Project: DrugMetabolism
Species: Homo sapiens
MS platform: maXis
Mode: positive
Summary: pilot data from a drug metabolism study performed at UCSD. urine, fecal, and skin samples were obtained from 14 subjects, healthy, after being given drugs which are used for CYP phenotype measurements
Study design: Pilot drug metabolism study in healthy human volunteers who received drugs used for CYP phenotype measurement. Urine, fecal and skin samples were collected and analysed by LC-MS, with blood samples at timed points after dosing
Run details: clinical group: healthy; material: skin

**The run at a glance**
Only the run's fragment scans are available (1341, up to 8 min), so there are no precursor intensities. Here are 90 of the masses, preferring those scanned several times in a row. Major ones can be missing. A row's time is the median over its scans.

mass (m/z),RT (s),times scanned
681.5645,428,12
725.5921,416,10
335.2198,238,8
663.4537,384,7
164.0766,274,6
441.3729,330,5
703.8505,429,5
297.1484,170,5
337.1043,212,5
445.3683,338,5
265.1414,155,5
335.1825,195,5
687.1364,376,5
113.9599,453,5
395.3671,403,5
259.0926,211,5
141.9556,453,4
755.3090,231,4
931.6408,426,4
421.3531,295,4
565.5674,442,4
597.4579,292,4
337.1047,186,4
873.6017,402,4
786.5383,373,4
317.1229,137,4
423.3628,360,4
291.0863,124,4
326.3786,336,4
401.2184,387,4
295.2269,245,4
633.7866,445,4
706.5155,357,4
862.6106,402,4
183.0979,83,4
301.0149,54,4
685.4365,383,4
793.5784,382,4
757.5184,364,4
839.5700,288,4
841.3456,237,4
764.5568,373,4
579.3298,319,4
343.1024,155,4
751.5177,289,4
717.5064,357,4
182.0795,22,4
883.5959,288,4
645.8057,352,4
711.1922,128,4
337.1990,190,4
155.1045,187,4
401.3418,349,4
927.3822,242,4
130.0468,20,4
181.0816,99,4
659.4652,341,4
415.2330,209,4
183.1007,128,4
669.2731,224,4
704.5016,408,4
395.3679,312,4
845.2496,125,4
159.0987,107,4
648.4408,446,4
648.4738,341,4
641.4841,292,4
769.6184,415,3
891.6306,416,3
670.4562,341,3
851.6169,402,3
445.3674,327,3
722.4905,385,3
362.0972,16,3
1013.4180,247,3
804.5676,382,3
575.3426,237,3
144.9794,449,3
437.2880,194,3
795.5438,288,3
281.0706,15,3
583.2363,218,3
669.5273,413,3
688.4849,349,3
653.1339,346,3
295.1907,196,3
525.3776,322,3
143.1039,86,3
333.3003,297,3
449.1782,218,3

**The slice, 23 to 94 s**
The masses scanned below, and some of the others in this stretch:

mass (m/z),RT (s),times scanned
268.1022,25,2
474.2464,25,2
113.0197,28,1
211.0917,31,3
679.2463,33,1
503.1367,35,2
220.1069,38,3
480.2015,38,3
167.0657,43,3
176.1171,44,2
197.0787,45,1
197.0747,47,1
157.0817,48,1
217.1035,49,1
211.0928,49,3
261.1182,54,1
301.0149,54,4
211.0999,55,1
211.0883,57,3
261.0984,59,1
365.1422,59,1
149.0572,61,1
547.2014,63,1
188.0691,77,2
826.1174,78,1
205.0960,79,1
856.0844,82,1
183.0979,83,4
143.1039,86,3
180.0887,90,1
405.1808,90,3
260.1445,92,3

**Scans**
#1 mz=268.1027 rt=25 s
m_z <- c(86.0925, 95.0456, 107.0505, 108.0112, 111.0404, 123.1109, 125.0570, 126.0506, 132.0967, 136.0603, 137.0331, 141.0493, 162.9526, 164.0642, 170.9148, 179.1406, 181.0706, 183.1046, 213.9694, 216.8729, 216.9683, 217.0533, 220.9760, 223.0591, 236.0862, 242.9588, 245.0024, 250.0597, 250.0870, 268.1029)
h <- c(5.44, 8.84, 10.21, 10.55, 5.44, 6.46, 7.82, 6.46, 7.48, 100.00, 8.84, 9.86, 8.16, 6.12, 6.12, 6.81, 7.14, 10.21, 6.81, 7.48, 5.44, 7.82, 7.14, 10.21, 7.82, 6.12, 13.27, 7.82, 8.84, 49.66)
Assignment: Tentatively Adenosine, Nc1ncnc2c1ncn2C1OC(CO)C(O)C1O or a related isomer (C10H13N5O4, [M+H]+). A better scan would help confirm this.
Fragment ions:
- m/z 137.0331 C6H5N2O2+ (loss of C4H9N3O2)
- m/z 164.0642 C4H10N3O4+ (loss of C6H4N2)
- m/z 181.0706 C7H9N4O2+ (loss of C3H5NO2)
- m/z 268.1029 C10H14N5O4+ (precursor)
Possible structures for C10H13N5O4 [M+H]+ (probability):
- Adenosine, Nc1ncnc2c1ncn2C1OC(CO)C(O)C1O 47%
- 5-[(6-aminopurin-9-yl)methyl]oxolane-2,3,4-triol, Nc1ncnc2c1ncn2CC1OC(O)C(O)C1O 3%
- other 50%

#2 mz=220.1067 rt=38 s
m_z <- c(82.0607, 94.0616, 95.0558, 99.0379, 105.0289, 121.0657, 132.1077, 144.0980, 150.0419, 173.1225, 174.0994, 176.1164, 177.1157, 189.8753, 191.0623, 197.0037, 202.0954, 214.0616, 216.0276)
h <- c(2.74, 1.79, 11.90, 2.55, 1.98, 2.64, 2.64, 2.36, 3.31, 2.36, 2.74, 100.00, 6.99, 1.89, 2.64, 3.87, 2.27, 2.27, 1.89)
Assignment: Losses from the precursor: CO2 to 176.1164. Candidate ion formulas, none certain: C11H14N3O2+, score 0.34. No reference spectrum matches.

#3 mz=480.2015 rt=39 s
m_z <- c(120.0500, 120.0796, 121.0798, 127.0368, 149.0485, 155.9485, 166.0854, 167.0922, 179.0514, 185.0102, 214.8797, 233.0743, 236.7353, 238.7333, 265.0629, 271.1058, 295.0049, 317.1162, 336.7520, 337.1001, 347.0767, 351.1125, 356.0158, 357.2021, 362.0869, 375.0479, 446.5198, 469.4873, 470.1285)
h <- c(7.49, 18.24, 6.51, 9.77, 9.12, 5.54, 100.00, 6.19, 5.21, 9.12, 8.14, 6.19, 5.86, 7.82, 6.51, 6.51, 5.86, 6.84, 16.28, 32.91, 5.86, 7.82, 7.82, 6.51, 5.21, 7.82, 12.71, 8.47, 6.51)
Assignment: Formula: undetermined. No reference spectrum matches.

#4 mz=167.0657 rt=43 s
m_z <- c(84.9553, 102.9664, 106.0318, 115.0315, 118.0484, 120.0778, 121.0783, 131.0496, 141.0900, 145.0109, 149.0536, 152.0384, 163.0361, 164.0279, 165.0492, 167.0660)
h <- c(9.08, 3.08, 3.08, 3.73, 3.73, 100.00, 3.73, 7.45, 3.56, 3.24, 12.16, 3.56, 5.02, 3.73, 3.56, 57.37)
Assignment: Tentative composition C4H11N2O5+. Another ion of the same compound would help confirm this. Much of the strong signal is not assigned to this ion.

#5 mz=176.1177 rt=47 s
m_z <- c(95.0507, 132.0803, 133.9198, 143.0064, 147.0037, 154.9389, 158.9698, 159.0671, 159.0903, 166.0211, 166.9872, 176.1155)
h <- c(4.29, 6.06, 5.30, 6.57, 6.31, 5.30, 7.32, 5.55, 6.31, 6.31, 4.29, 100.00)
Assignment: Tentative composition C10H14N3+.

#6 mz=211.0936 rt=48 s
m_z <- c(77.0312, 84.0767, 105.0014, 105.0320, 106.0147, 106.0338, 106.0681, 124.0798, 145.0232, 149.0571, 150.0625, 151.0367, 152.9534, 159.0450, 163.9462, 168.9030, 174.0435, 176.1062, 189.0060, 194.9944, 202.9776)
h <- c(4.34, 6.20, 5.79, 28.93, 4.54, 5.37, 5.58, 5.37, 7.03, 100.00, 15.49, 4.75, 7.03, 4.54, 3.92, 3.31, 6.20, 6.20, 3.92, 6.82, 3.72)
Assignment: Tentative composition C9H16NaO4+. A better scan would help confirm this.
Fragment ions:
- m/z 149.0571 C7H10NaO2+ (loss of C2H6O2)
- m/z 151.0367 C6H8NaO3+ (loss of C3H8O)

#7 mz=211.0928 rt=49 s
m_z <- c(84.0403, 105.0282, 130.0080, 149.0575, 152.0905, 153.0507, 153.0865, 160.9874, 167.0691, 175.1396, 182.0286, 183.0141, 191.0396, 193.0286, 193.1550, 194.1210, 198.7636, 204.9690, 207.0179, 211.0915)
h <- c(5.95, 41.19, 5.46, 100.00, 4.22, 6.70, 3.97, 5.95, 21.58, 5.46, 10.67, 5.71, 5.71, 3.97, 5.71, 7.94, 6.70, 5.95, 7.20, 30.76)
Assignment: Tentative composition C9H16NaO4+. A better scan would help confirm this.
Fragment ions:
- m/z 153.0507 C6H10NaO3+ (loss of C3H6O)
- m/z 211.0915 C9H16NaO4+ (precursor)

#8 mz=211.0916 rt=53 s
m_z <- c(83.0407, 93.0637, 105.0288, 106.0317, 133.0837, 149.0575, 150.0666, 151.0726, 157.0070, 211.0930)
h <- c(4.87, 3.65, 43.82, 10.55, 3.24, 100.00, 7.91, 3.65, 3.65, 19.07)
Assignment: Tentative composition C9H16NaO4+. A better scan would help confirm this.

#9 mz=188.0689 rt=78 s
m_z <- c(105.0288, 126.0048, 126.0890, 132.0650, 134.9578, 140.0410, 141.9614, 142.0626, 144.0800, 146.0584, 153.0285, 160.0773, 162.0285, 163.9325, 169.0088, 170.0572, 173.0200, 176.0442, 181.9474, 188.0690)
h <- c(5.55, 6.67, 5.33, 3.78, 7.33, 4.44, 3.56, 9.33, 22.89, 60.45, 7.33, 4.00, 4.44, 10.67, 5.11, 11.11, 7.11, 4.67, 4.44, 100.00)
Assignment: Tentative composition C11H10NO2+.
Fragment ions:
- m/z 144.0800 C10H10N+ (loss of CO2)
- m/z 146.0584 C9H8NO+ (loss of C2H2O)
- m/z 188.0690 C11H10NO2+ (precursor)

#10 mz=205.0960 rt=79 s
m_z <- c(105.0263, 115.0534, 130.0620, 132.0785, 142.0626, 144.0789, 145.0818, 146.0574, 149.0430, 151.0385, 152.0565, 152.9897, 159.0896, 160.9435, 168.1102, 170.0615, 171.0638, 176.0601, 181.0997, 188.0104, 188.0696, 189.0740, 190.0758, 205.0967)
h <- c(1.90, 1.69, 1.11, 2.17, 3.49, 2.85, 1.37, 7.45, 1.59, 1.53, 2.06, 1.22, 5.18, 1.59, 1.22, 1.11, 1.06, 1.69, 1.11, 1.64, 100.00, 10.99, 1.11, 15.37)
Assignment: Likely Tryptophan, NC(Cc1c[nH]c2ccccc12)C(=O)O (C11H12N2O2, [M+H]+). A better scan would help confirm this.
Fragment ions:
- m/z 159.0896 C10H11N2+ tryptophan immonium
- m/z 188.0696 C11H10NO2+ (loss of NH3)
- m/z 205.0967 C11H13N2O2+ (precursor)
Possible structures for C11H12N2O2 [M+H]+ (probability):
- Tryptophan, NC(Cc1c[nH]c2ccccc12)C(=O)O 72%
- other 28%

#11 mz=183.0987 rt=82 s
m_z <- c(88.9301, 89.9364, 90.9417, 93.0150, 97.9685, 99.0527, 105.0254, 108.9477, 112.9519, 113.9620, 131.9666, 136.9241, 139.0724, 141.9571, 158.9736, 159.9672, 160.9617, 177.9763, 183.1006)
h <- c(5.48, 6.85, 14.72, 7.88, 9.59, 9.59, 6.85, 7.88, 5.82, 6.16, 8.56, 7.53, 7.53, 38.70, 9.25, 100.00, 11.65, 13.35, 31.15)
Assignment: Likely inorganic or metal-containing ion.

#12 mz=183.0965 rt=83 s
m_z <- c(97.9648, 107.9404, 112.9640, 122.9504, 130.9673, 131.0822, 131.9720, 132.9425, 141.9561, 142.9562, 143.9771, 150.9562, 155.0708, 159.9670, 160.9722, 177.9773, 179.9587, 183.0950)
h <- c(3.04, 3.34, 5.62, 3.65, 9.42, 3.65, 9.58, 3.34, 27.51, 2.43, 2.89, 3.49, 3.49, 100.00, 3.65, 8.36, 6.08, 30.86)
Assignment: Likely inorganic or metal-containing ion. A better scan would help confirm this.

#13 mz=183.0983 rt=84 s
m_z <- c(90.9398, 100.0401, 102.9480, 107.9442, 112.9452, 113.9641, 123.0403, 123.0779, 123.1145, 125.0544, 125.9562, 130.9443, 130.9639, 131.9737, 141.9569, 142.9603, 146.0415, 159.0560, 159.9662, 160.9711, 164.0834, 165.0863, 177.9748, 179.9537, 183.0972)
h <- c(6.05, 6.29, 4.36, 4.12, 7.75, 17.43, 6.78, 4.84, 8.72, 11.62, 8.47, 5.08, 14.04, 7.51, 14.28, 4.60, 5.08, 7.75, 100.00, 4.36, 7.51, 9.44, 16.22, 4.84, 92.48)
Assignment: Likely inorganic or metal-containing ion. A better scan would help confirm this.

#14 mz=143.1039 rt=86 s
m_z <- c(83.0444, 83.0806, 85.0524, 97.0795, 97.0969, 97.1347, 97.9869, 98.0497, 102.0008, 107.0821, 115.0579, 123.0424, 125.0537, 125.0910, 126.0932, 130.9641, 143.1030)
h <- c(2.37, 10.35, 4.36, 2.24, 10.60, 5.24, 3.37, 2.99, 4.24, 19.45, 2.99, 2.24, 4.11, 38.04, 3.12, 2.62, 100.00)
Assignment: Tentative composition C6H16NaO2+. Another ion of the same compound would help confirm this.

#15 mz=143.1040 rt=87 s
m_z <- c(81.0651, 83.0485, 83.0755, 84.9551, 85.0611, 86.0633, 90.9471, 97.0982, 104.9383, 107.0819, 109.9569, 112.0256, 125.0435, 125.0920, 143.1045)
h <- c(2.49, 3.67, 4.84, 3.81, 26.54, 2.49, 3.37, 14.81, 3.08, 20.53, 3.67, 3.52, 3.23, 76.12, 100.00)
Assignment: Tentative composition C6H16NaO2+. Another ion of the same compound would help confirm this.
Fragment ions:
- m/z 125.0920 C6H14NaO+ (loss of H2O)
- m/z 143.1045 C6H16NaO2+ (precursor)

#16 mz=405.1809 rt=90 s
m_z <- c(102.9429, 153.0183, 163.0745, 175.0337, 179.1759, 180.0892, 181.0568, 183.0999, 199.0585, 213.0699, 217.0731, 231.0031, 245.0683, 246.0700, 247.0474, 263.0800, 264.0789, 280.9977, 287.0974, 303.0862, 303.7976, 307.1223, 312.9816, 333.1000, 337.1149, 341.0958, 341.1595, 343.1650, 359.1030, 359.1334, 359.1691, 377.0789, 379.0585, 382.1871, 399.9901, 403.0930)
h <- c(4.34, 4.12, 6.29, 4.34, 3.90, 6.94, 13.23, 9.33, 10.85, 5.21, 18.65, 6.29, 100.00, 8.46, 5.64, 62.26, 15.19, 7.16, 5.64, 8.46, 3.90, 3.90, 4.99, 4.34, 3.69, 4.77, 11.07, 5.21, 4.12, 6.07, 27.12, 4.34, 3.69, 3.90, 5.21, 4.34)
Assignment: Tentative composition C24H25N2O4+. A better scan would help confirm this.
Fragment ions:
- m/z 153.0183 C7H5O4+
- m/z 163.0745 C10H11O2+
- m/z 183.0999 C10H15O3+
- m/z 213.0699 C17H9+ (loss of C7H16N2O4)
- m/z 217.0731 C15H9N2+ (loss of C9H16O4)
- m/z 245.0683 C16H9N2O+ (loss of C8H16O3)
- m/z 263.0800 C16H11N2O2+ (loss of C8H14O2)

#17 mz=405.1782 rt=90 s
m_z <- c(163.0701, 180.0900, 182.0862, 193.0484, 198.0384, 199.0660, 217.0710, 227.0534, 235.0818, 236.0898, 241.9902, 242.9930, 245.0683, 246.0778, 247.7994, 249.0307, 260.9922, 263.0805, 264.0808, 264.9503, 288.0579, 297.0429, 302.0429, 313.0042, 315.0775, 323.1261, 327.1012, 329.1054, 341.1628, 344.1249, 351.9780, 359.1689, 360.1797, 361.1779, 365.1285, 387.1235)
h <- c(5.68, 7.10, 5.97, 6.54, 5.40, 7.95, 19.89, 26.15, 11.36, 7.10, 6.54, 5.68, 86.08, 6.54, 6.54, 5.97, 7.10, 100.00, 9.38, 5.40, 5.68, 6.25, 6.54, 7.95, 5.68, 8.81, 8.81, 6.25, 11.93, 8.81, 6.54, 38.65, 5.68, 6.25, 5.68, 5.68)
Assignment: Tentative composition C24H25N2O4+. A better scan would help confirm this.
Fragment ions:
- m/z 163.0701 C5H11N2O4+
- m/z 193.0484 C10H9O4+
- m/z 236.0898 C12H14NO4+ (loss of C12H11N)
- m/z 245.0683 C16H9N2O+ (loss of C8H16O3)
- m/z 263.0805 C16H11N2O2+ (loss of C8H14O2)
- m/z 323.1261 C20H19O4+ (loss of C4H6N2)
- m/z 327.1012 C22H15O3+
- m/z 341.1628 C23H21N2O+ (loss of CH2O2 + H2O)
- m/z 344.1249 C22H18NO3+ (loss of C2H7NO)

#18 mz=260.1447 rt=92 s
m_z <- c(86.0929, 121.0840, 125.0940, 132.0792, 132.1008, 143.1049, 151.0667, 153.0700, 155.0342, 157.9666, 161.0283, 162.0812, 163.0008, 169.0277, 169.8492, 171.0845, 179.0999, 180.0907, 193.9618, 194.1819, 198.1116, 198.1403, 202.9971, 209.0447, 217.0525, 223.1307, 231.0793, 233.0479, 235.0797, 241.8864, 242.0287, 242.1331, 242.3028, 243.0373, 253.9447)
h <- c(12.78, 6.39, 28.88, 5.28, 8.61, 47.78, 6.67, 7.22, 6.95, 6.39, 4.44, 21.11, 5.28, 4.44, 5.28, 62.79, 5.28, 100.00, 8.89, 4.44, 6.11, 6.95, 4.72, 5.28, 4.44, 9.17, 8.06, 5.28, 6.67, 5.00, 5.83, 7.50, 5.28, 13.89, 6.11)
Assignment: Small ions: 121.0840 C5H13O3+. Candidate ion formulas, none certain: C11H22N3O2S+, score 0.29. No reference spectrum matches.

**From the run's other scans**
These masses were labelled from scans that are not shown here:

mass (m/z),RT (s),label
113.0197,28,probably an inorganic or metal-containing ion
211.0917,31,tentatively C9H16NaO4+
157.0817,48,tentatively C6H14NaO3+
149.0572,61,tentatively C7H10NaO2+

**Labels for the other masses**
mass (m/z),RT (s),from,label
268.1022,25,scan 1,"tentatively Adenosine or an isomer, C10H13N5O4 [M+H]+"
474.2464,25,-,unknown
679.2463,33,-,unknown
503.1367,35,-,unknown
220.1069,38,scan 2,unknown
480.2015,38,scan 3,unknown
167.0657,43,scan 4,tentatively C4H11N2O5+ (the spectrum may be mixed)
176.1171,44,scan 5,tentatively C10H14N3+
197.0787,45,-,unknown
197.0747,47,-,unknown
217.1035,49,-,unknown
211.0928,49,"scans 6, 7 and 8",tentatively C9H16NaO4+
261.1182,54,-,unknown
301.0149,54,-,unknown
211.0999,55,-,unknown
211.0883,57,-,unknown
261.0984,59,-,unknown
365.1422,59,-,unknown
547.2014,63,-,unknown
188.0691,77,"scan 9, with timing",probably [M+H-NH3]+ of the molecule that gives 205.0960 (likely Tryptophan)
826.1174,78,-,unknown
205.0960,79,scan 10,"likely Tryptophan, C11H12N2O2 [M+H]+"
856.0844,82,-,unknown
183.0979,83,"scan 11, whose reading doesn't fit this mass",unknown
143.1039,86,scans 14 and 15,tentatively C6H16NaO2+
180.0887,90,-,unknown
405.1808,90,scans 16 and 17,tentatively C24H25N2O4+
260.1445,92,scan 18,unknown

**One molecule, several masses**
- At 79 s, 2 masses probably come from one molecule, likely Tryptophan (C11H12N2O2): 205.0960 [M+H]+ and 188.0691 [M+H-NH3]+.